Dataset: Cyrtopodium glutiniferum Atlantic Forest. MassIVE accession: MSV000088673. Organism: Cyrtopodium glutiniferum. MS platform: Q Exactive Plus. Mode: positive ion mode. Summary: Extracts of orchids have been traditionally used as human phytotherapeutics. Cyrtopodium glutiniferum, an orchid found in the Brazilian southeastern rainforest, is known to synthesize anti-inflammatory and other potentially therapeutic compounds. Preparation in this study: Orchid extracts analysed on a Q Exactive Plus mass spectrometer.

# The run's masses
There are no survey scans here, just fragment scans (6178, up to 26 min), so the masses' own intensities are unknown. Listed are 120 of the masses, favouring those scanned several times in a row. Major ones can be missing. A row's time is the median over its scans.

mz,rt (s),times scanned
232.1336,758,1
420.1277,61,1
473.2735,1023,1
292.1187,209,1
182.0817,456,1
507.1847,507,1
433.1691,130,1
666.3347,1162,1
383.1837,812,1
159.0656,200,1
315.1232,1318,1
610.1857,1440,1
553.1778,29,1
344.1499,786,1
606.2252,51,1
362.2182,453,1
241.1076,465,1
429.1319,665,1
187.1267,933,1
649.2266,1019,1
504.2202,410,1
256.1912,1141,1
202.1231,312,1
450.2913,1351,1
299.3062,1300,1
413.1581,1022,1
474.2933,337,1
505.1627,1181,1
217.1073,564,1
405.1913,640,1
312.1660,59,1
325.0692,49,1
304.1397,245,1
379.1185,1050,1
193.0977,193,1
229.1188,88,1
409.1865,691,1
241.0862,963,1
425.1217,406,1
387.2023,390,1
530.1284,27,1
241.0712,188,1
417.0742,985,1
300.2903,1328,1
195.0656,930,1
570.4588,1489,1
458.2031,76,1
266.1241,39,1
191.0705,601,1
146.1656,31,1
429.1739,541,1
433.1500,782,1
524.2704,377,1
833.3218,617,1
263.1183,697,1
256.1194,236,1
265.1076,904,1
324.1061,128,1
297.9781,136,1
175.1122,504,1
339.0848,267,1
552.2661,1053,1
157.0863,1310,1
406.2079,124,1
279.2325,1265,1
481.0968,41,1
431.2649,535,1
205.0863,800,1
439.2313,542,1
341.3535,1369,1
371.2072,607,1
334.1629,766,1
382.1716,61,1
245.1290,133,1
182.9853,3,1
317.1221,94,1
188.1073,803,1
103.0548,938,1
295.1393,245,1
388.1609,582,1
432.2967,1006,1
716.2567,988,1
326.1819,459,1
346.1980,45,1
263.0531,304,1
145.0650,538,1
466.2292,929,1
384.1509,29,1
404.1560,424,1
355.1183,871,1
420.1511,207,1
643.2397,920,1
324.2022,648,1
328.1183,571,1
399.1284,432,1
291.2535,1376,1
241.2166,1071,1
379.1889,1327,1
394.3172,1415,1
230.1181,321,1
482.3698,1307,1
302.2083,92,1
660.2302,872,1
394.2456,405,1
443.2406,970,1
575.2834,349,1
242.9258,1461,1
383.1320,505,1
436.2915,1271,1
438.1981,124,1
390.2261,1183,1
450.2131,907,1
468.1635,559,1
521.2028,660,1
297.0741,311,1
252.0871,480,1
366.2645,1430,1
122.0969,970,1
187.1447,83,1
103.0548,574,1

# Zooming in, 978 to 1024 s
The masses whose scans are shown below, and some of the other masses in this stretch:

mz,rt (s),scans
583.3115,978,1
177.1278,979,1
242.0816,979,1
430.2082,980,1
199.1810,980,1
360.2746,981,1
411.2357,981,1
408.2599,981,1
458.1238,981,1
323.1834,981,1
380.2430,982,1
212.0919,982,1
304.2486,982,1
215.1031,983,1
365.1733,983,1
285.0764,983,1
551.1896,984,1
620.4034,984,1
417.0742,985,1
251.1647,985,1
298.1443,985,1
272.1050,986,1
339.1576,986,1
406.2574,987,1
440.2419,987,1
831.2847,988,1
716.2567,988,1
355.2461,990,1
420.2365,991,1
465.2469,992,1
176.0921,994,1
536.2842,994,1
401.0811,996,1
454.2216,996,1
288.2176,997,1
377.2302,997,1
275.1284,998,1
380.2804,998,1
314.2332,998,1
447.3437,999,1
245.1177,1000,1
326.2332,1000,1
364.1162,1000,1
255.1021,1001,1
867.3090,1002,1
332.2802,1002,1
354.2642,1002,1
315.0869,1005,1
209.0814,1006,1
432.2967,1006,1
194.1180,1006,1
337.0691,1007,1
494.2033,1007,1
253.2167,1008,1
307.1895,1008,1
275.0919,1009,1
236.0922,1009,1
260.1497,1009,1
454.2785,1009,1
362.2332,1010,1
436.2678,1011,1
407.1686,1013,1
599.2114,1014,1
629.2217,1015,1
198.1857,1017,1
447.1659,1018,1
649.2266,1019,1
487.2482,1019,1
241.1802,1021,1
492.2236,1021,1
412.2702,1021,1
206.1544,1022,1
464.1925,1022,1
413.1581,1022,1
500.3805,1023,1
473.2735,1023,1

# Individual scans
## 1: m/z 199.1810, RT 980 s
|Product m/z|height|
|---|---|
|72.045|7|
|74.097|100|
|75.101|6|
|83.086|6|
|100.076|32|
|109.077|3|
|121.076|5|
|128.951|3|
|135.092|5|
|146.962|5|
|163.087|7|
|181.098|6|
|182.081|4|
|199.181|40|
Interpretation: Likely formula C11H22N2O ([M+H]+, ion C11H23N2O+).
Candidates for C11H22N2O [M+H]+, with the chance of each:
3-cyclohexyl-1,1-diethylurea, CCN(CC)C(=O)NC1CCCCC1, p=17%
3-(cyclopentylmethyl)-1,1-diethylurea, CCN(CC)C(=O)NCC1CCCC1, p=5%
something else, p=78%
Peaks:
m/z 72.045 C3H6NO+
m/z 74.097 C4H12N+
m/z 83.086 C6H11+
m/z 100.076 C5H10NO+ loss of C6H13N
m/z 199.181 C11H23N2O+ precursor

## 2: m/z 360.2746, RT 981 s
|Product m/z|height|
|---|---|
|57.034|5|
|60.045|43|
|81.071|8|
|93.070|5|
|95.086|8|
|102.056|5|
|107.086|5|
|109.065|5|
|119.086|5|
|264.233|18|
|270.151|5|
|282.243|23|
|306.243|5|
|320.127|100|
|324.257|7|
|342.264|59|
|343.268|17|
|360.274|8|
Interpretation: Likely formula C19H37NO5 ([M+H]+, ion C19H38NO5+).

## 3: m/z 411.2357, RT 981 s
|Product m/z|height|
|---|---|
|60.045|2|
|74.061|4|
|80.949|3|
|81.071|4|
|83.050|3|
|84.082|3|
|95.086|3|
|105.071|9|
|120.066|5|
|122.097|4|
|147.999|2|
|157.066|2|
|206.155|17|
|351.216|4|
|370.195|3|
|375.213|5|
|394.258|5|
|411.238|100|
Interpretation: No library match. No formula scored well. Precursor loses C2H4O2 to 351.216. Fragments with one fitting formula: 122.097 C8H12N+, 120.066 C4H10NO3+, 105.071 C8H9+, 95.086 C7H11+, 84.082 C5H10N+, 83.050 C5H7O+, 81.071 C6H9+, 74.061 C3H8NO+. Possible markers: 84.082 (lysine or pipecolate immonium).

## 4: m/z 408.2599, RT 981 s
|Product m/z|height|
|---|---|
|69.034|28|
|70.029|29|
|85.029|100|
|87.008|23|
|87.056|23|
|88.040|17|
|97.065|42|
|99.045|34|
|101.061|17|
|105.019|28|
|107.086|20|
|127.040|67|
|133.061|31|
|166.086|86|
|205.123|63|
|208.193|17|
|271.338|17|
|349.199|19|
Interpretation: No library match. No formula scored well. Fragments with one fitting formula: 127.040 C6H7O3+, 107.086 C8H11+, 105.019 C3H5O4+, 101.061 C5H9O2+, 99.045 C5H7O2+, 97.065 C6H9O+, 88.040 C3H6NO2+, 87.008 C3H3O3+, 85.029 C4H5O2+, 70.029 C3H4NO+, 69.034 C4H5O+.

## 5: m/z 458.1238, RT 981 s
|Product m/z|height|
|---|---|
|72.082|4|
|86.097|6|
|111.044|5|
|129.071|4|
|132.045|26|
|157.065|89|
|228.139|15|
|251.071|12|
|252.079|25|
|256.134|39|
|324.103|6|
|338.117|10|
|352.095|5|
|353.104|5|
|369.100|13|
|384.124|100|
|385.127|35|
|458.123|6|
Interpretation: Ion formula probably C26H20NO7+.
Peaks:
m/z 111.044 C6H7O2+
m/z 129.071 C10H9+
m/z 132.045 C8H6NO+
m/z 157.065 C11H9O+
m/z 251.071 C16H11O3+
m/z 252.079 C16H12O3+•
m/z 324.103 C22H14NO2+
m/z 353.104 C20H17O6+
m/z 384.124 C24H18NO4+ loss of C2H2O3
m/z 458.123 C26H20NO7+ precursor

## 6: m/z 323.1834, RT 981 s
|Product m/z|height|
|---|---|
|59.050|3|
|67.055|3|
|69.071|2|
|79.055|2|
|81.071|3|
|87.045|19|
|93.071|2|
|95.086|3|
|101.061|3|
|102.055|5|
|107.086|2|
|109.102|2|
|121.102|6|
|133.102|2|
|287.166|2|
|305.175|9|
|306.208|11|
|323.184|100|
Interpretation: Ion formula probably C16H28NaO5+.
Peaks:
m/z 59.050 C3H7O+
m/z 67.055 C5H7+
m/z 69.071 C5H9+
m/z 79.055 C6H7+
m/z 81.071 C6H9+
m/z 87.045 C4H7O2+
m/z 93.071 C7H9+
m/z 95.086 C7H11+
m/z 101.061 C5H9O2+
m/z 107.086 C8H11+
m/z 109.102 C8H13+
m/z 121.102 C9H13+
m/z 133.102 C10H13+
m/z 305.175 C16H26NaO4+ loss of H2O
m/z 323.184 C16H28NaO5+ precursor

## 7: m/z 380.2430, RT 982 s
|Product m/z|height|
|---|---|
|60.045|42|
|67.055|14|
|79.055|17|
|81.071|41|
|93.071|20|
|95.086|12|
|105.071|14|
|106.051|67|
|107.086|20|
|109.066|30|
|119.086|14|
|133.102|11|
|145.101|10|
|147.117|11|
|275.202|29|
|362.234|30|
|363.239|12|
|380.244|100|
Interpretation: Ion formula probably C21H34NO5+.
Peaks:
m/z 60.045 C2H6NO+
m/z 67.055 C5H7+
m/z 79.055 C6H7+
m/z 81.071 C6H9+
m/z 93.071 C7H9+
m/z 95.086 C7H11+
m/z 105.071 C8H9+
m/z 106.051 C3H8NO3+
m/z 107.086 C8H11+
m/z 109.066 C7H9O+
m/z 119.086 C9H11+
m/z 133.102 C10H13+
m/z 145.101 C11H13+
m/z 147.117 C11H15+
m/z 275.202 C18H27O2+
m/z 362.234 C21H32NO4+ loss of H2O
m/z 380.244 C21H34NO5+ precursor

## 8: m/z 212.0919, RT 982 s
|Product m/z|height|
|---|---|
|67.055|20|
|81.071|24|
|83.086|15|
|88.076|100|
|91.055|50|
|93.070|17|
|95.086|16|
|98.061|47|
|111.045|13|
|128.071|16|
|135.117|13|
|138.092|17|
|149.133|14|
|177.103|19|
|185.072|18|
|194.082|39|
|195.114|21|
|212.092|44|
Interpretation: Ion formula C10H14NO4+; adduct and structure open.
Peaks:
m/z 67.055 C5H7+
m/z 81.071 C6H9+
m/z 83.086 C6H11+
m/z 88.076 C4H10NO+
m/z 91.055 C7H7+
m/z 93.070 C7H9+
m/z 95.086 C7H11+
m/z 98.061 C5H8NO+
m/z 111.045 C6H7O2+
m/z 128.071 C6H10NO2+ loss of C4H4O2
m/z 138.092 C8H12NO+ loss of C2H2O3
m/z 194.082 C10H12NO3+ loss of H2O
m/z 212.092 C10H14NO4+ precursor

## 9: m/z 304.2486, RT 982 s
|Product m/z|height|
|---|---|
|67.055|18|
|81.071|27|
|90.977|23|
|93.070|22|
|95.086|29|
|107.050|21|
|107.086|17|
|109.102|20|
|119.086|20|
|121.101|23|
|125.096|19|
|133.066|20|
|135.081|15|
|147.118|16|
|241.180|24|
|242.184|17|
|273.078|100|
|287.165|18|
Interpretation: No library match. No formula scored well. Fragments with one fitting formula: 95.086 C7H11+, 93.070 C7H9+, 81.071 C6H9+.

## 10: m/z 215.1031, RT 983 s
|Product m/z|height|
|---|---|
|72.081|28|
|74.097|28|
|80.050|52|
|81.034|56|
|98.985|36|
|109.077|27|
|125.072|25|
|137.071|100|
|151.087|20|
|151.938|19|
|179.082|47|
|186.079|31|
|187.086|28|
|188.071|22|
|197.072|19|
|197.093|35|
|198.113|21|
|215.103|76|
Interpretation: Likely formula C9H14N2O4 ([M+H]+, ion C9H15N2O4+). Class: Diazines.
Candidates for C9H14N2O4 [M+H]+, with the chance of each:
1-(5-methylpyrazin-2-yl)butane-1,2,3,4-tetrol, Cc1cnc(C(O)C(O)C(O)CO)cn1, p=7%
1-(6-methylpyrazin-2-yl)butane-1,2,3,4-tetrol, Cc1cncc(C(O)C(O)C(O)CO)n1, p=7%
something else, p=86%
Peaks:
m/z 72.081 C4H10N+
m/z 74.097 C4H12N+
m/z 80.050 C5H6N+
m/z 81.034 C5H5O+
m/z 109.077 C6H9N2+
m/z 125.072 C6H9N2O+ loss of C3H6O3
m/z 137.071 C7H9N2O+ loss of C2H6O3
m/z 151.087 C8H11N2O+ loss of CH2O2 + H2O
m/z 179.082 C9H11N2O2+ loss of 2 H2O
m/z 197.093 C9H13N2O3+ loss of H2O
m/z 215.103 C9H15N2O4+ precursor

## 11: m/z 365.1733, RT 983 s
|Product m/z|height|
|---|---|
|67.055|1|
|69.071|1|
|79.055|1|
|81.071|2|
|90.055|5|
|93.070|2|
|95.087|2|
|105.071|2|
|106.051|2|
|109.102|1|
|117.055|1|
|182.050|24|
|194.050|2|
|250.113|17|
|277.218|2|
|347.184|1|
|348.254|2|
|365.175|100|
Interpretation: Ion formula probably C18H30KO5+. Another ion of the same compound would help confirm this.
Peaks:
m/z 67.055 C5H7+
m/z 69.071 C5H9+
m/z 79.055 C6H7+
m/z 81.071 C6H9+
m/z 93.070 C7H9+
m/z 95.087 C7H11+
m/z 105.071 C8H9+
m/z 109.102 C8H13+
m/z 117.055 C5H9O3+
m/z 182.050 C11H11K+•
m/z 194.050 C12H11K+•
m/z 250.113 C16H19K+•
m/z 365.175 C18H30KO5+ precursor

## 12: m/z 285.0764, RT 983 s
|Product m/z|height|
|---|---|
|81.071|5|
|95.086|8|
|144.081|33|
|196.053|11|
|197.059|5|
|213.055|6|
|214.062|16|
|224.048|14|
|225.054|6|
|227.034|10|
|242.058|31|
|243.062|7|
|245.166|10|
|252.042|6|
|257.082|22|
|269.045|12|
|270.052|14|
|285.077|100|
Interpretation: Likely formula C16H12O5 ([M+H]+, ion C16H13O5+).
Peaks:
m/z 196.053 C13H8O2+•
m/z 213.055 C13H9O3+ loss of C3H4O2
m/z 224.048 C14H8O3+•
m/z 227.034 C13H7O4+ loss of C3H6O
m/z 242.058 C14H10O4+•
m/z 257.082 C15H13O4+ loss of CO
m/z 269.045 C15H9O5+ loss of CH4
m/z 285.077 C16H13O5+ precursor

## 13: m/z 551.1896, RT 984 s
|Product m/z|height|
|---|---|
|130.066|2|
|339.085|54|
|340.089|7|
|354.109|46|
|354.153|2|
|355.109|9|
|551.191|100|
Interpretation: Likely formula C28H32O10 ([M+Na]+, ion C28H32NaO10+).

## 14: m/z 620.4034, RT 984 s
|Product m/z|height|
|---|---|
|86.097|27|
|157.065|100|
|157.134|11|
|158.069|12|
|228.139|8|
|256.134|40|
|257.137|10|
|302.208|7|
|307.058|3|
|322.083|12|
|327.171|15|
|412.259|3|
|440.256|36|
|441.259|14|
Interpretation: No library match. No formula scored well. Fragments with one fitting formula: 157.134 C8H17N2O+, 157.065 C11H9O+, 86.097 C5H12N+. Possible markers: 86.097 (leucine or isoleucine immonium).

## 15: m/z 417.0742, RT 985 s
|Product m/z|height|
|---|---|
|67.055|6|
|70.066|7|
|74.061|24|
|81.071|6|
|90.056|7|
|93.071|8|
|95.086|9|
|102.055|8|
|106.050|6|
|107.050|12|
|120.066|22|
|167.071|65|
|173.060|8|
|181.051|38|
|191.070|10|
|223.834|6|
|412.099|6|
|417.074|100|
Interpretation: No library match. No formula scored well. Fragments with one fitting formula: 120.066 C4H10NO3+, 107.050 C7H7O+, 102.055 C4H8NO2+, 95.086 C7H11+, 93.071 C7H9+, 81.071 C6H9+, 74.061 C3H8NO+, 70.066 C4H8N+, 67.055 C5H7+.

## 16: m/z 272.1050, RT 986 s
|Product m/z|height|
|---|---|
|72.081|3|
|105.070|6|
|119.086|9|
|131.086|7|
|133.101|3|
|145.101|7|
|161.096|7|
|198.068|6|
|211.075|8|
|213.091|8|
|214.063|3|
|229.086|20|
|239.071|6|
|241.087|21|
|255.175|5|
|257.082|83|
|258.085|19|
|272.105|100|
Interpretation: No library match. No formula scored well. Fragments with one fitting formula: 131.086 C10H11+, 119.086 C9H11+, 105.070 C8H9+.

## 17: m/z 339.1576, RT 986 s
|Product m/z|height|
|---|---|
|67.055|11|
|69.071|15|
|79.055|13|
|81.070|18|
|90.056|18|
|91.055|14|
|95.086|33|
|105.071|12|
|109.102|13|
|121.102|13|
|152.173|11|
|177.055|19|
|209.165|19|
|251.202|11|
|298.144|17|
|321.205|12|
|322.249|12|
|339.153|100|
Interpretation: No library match. No formula scored well. Fragments with one fitting formula: 121.102 C9H13+, 109.102 C8H13+, 105.071 C8H9+, 95.086 C7H11+, 91.055 C7H7+, 90.056 C3H8NO2+, 81.070 C6H9+, 79.055 C6H7+, 69.071 C5H9+. Possible markers: 91.055 (benzyl or tropylium).

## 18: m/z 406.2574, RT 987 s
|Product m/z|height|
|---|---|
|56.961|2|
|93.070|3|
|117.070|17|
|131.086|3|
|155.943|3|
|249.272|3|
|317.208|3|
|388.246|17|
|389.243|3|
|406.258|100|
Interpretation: Ion formula probably C21H37NNaO5+.

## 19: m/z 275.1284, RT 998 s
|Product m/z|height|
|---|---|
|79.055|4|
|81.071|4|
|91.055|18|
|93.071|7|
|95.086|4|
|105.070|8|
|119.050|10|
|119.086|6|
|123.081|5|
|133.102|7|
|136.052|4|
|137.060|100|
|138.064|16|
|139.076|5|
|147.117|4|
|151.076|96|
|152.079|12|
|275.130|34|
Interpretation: C16H18O4, [M+H]+: COc1cc(O)cc(CCc2ccc(O)c(OC)c2)c1 or an isomer (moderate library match).
Peaks:
m/z 79.055 C6H7+
m/z 91.055 C7H7+
m/z 93.071 C7H9+
m/z 95.086 C7H11+
m/z 119.050 C8H7O+
m/z 123.081 C8H11O+
m/z 137.060 C8H9O2+
m/z 139.076 C8H11O2+
m/z 151.076 C9H11O2+
m/z 275.130 C16H19O4+ precursor

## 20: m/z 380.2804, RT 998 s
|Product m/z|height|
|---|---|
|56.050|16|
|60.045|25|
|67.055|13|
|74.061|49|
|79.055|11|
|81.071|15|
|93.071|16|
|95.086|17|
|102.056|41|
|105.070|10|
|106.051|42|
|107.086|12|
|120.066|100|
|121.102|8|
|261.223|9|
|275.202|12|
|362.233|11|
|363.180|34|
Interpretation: C22H37NO4, [M+H]+: FA 18:3 amide of threonine or an isomer (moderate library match). Double-bond position and branching are not determined. Belongs to N-acyl amide.
Peaks:
m/z 56.050 C3H6N+
m/z 67.055 C5H7+
m/z 74.061 C3H8NO+
m/z 79.055 C6H7+
m/z 81.071 C6H9+
m/z 93.071 C7H9+
m/z 95.086 C7H11+
m/z 102.056 C4H8NO2+
m/z 105.070 C8H9+
m/z 107.086 C8H11+
m/z 120.066 C4H10NO3+
m/z 121.102 C9H13+

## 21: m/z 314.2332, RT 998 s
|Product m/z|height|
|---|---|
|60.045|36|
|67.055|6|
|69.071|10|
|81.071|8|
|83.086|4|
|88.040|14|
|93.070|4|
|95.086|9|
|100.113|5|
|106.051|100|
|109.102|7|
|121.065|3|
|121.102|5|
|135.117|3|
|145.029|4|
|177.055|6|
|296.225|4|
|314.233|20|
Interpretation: Ion formula C17H32NO4+; adduct and structure open.
Peaks:
m/z 60.045 C2H6NO+
m/z 67.055 C5H7+
m/z 69.071 C5H9+
m/z 81.071 C6H9+
m/z 88.040 C3H6NO2+
m/z 95.086 C7H11+
m/z 100.113 C6H14N+
m/z 106.051 C3H8NO3+
m/z 109.102 C8H13+
m/z 121.102 C9H13+
m/z 296.225 C17H30NO3+ loss of H2O
m/z 314.233 C17H32NO4+ precursor

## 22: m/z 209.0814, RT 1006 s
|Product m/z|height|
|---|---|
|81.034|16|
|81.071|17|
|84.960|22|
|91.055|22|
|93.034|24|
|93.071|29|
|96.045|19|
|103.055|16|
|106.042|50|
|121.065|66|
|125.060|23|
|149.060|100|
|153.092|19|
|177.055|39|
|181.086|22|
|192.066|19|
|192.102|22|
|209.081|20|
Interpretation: Ion formula C11H13O4+; adduct and structure open.
Peaks:
m/z 81.034 C5H5O+
m/z 81.071 C6H9+
m/z 91.055 C7H7+
m/z 93.034 C6H5O+
m/z 93.071 C7H9+
m/z 103.055 C8H7+
m/z 106.042 C7H6O+•
m/z 121.065 C8H9O+ loss of C3H4O3
m/z 125.060 C7H9O2+ loss of C4H4O2
m/z 149.060 C9H9O2+ loss of C2H4O2
m/z 153.092 C9H13O2+ loss of C2O2
m/z 177.055 C10H9O3+ loss of CH4O
m/z 181.086 C10H13O3+ loss of CO
m/z 209.081 C11H13O4+ precursor

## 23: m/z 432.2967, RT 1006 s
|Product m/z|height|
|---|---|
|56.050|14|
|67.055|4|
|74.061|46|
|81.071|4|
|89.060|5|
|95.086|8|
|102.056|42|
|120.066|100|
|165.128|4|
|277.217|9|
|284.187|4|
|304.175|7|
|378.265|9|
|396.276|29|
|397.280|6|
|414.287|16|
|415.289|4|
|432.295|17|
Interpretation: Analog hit: 3-hydroxyhexadecanoyl homoserine | CCCCCCCCCCCCCC(O)CC(=O)NC(CCO)C(=O)O | [M+H]+ | delta +58.0055 | +C2H2O2. That gives C22H41NO7 ([M+H]+). The link is tentative.
Peaks:
m/z 56.050 C3H6N+
m/z 67.055 C5H7+
m/z 74.061 C3H8NO+
m/z 81.071 C6H9+
m/z 95.086 C7H11+
m/z 102.056 C4H8NO2+
m/z 120.066 C4H10NO3+
m/z 378.265 C22H36NO4+ loss of 3 H2O
m/z 396.276 C22H38NO5+ loss of 2 H2O
m/z 414.287 C22H40NO6+ loss of H2O
m/z 432.295 C22H42NO7+ precursor

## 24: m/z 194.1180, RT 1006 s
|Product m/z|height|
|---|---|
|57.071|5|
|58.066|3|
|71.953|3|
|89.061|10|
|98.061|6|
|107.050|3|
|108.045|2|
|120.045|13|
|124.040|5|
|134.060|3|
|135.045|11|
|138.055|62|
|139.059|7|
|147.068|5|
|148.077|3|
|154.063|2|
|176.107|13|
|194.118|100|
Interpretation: Likely formula C11H15NO2 ([M+H]+, ion C11H16NO2+).
Peaks:
m/z 57.071 C4H9+
m/z 58.066 C3H8N+
m/z 98.061 C5H8NO+ loss of C6H8O
m/z 107.050 C7H7O+ loss of C4H9NO
m/z 120.045 C7H6NO+ loss of C4H10O
m/z 124.040 C6H6NO2+ loss of C5H10
m/z 134.060 C8H8NO+ loss of C3H8O
m/z 135.045 C8H7O2+ loss of C3H9N
m/z 138.055 C7H8NO2+ loss of C4H8
m/z 148.077 C9H10NO+ loss of C2H6O
m/z 176.107 C11H14NO+ loss of H2O
m/z 194.118 C11H16NO2+ precursor

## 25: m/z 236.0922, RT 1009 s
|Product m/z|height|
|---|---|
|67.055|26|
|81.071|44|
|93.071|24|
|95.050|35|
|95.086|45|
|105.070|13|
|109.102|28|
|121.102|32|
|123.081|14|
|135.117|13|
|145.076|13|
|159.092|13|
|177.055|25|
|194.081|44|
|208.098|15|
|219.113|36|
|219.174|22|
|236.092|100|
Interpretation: Ion formula C12H14NO4+; adduct and structure open.
Peaks:
m/z 67.055 C5H7+
m/z 81.071 C6H9+
m/z 93.071 C7H9+
m/z 95.050 C6H7O+
m/z 95.086 C7H11+
m/z 105.070 C8H9+
m/z 121.102 C9H13+
m/z 123.081 C8H11O+
m/z 177.055 C10H9O3+ loss of C2H5NO
m/z 194.081 C10H12NO3+ loss of C2H2O
m/z 208.098 C11H14NO3+ loss of CO
m/z 236.092 C12H14NO4+ precursor

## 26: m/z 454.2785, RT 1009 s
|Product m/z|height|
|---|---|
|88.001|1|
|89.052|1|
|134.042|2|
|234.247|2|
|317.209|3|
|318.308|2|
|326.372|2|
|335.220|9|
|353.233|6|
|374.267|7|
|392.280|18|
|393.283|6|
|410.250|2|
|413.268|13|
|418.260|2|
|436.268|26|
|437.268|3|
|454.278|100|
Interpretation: Appears at about the same time as scan 23, and the two masses fit one molecule, C22H41NO7, as [M+H]+ there and [M+Na]+ here. So this ion is probably C22H41NNaO7+.
Peaks:
m/z 335.220 C18H32NaO4+
m/z 353.233 C18H34NaO5+
m/z 392.280 C21H39NNaO4+ loss of CH2O3
m/z 436.268 C22H39NNaO6+ loss of H2O
m/z 454.278 C22H41NNaO7+ precursor

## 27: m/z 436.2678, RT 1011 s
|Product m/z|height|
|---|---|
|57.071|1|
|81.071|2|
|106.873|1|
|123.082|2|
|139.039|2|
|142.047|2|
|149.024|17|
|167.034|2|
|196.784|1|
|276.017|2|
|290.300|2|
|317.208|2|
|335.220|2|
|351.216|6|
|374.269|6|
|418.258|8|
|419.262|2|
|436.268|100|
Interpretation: Likely formula C22H39NO6 ([M+Na]+, ion C22H39NNaO6+).
Peaks:
m/z 57.071 C4H9+
m/z 81.071 C6H9+
m/z 123.082 C8H11O+
m/z 139.039 C7H7O3+
m/z 149.024 C8H5O3+
m/z 167.034 C8H7O4+
m/z 335.220 C18H32NaO4+
m/z 351.216 C18H32NaO5+ loss of C4H7NO
m/z 374.269 C21H37NNaO3+ loss of CH2O3
m/z 418.258 C22H37NNaO5+ loss of H2O
m/z 436.268 C22H39NNaO6+ precursor

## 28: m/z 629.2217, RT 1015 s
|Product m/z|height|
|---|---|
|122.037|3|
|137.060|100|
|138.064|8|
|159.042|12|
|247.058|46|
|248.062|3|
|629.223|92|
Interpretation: Likely formula C30H38O13 ([M+Na]+, ion C30H38NaO13+).
Peaks:
m/z 137.060 C8H9O2+
m/z 159.042 C8H8NaO2+
m/z 247.058 C11H12NaO5+
m/z 629.223 C30H38NaO13+ precursor

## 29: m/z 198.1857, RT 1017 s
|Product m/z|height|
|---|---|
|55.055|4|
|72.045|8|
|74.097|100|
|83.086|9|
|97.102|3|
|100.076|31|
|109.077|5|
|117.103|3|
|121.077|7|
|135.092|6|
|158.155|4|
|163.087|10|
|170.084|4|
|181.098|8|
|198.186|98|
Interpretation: Ion formula C12H24NO+; adduct and structure open.
Peaks:
m/z 72.045 C3H6NO+
m/z 74.097 C4H12N+
m/z 83.086 C6H11+
m/z 100.076 C5H10NO+ loss of C7H14
m/z 198.186 C12H24NO+ precursor

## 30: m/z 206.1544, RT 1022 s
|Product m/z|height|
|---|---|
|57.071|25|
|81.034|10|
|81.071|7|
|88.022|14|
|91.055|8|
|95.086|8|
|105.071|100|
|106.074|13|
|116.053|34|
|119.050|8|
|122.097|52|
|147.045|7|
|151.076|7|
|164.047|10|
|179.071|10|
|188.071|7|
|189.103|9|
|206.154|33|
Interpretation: Likely formula C13H19NO ([M+H]+, ion C13H20NO+).
Peaks:
m/z 57.071 C4H9+
m/z 81.034 C5H5O+
m/z 81.071 C6H9+
m/z 91.055 C7H7+
m/z 95.086 C7H11+
m/z 105.071 C8H9+
m/z 119.050 C8H7O+ loss of C5H13N
m/z 122.097 C8H12N+ loss of C5H8O
m/z 206.154 C13H20NO+ precursor

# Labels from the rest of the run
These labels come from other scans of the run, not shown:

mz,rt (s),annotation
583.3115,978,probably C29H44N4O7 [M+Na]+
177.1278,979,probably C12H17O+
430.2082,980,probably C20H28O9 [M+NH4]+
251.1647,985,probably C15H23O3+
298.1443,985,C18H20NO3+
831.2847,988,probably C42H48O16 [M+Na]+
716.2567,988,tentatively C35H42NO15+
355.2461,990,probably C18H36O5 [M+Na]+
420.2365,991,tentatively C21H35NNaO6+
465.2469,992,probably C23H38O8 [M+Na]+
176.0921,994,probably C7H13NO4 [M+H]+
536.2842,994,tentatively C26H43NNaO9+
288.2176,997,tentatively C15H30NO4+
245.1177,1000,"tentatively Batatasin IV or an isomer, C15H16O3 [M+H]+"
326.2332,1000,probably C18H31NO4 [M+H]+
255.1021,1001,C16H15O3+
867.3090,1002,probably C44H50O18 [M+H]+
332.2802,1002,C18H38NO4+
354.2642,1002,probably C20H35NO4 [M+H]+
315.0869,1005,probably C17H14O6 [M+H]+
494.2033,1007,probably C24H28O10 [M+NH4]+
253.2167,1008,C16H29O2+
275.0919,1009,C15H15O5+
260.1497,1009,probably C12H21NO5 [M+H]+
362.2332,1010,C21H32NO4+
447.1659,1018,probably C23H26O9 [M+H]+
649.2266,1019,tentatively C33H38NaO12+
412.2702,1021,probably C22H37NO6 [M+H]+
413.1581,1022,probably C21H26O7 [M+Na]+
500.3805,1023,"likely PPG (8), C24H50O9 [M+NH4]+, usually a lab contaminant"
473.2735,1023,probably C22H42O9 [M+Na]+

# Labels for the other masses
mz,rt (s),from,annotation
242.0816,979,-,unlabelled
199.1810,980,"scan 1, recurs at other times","probably C11H22N2O [M+H]+ (perhaps background, or a peak's tail)"
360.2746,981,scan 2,probably C19H37NO5 [M+H]+
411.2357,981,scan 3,unlabelled
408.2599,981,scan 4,unlabelled
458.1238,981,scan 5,tentatively C26H20NO7+
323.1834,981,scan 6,tentatively C16H28NaO5+
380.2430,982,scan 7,tentatively C21H34NO5+
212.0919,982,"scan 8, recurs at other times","C10H14NO4+ (perhaps background, or a peak's tail)"
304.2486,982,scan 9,unlabelled
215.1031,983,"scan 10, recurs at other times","probably C9H14N2O4 [M+H]+ (perhaps background, or a peak's tail)"
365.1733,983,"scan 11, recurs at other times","tentatively C18H30KO5+ (perhaps background, or a peak's tail)"
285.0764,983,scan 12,probably C16H12O5 [M+H]+
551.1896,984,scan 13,probably C28H32O10 [M+Na]+
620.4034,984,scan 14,unlabelled
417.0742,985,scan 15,unlabelled
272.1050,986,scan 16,unlabelled
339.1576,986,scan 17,unlabelled
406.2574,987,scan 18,tentatively C21H37NNaO5+
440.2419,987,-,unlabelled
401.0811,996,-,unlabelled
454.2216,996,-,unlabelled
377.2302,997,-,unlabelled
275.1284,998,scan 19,"tentatively COc1cc(O)cc(CCc2ccc(O)c(OC)c2)c1 or an isomer, C16H18O4 [M+H]+"
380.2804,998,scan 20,"tentatively FA 18:3 amide of threonine or an isomer, C22H37NO4 [M+H]+"
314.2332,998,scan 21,C17H32NO4+
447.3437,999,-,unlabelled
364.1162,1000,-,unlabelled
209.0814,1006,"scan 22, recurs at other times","C11H13O4+ (perhaps background, or a peak's tail)"
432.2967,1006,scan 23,probably C22H41NO7 [M+H]+
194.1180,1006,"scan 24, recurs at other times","probably C11H15NO2 [M+H]+ (perhaps background, or a peak's tail)"
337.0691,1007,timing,probably [M+Na]+ of the molecule that gives 315.0869 (C17H14O6)
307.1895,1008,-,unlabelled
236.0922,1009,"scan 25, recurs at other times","C12H14NO4+ (perhaps background, or a peak's tail)"
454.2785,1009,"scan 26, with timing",probably [M+Na]+ of the molecule that gives 432.2967 (C22H41NO7)
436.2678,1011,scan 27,probably C22H39NO6 [M+Na]+
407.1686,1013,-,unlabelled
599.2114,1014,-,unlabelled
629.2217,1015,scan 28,probably C30H38O13 [M+Na]+
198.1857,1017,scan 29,C12H24NO+
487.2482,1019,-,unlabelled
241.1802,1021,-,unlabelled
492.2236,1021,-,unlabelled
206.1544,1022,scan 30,probably C13H19NO [M+H]+
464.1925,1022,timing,probably [M+NH4]+ of the molecule that gives 447.1659 (C23H26O9)

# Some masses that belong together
- At 1005 s, 2 masses probably come from one molecule, C17H14O6: 315.0869 [M+H]+ and 337.0691 [M+Na]+.
- At 1006 s, 2 masses probably come from one molecule, C22H41NO7: 432.2967 [M+H]+ and 454.2785 [M+Na]+.
- At 1018 s, 2 masses probably come from one molecule, C23H26O9: 447.1659 [M+H]+ and 464.1925 [M+NH4]+.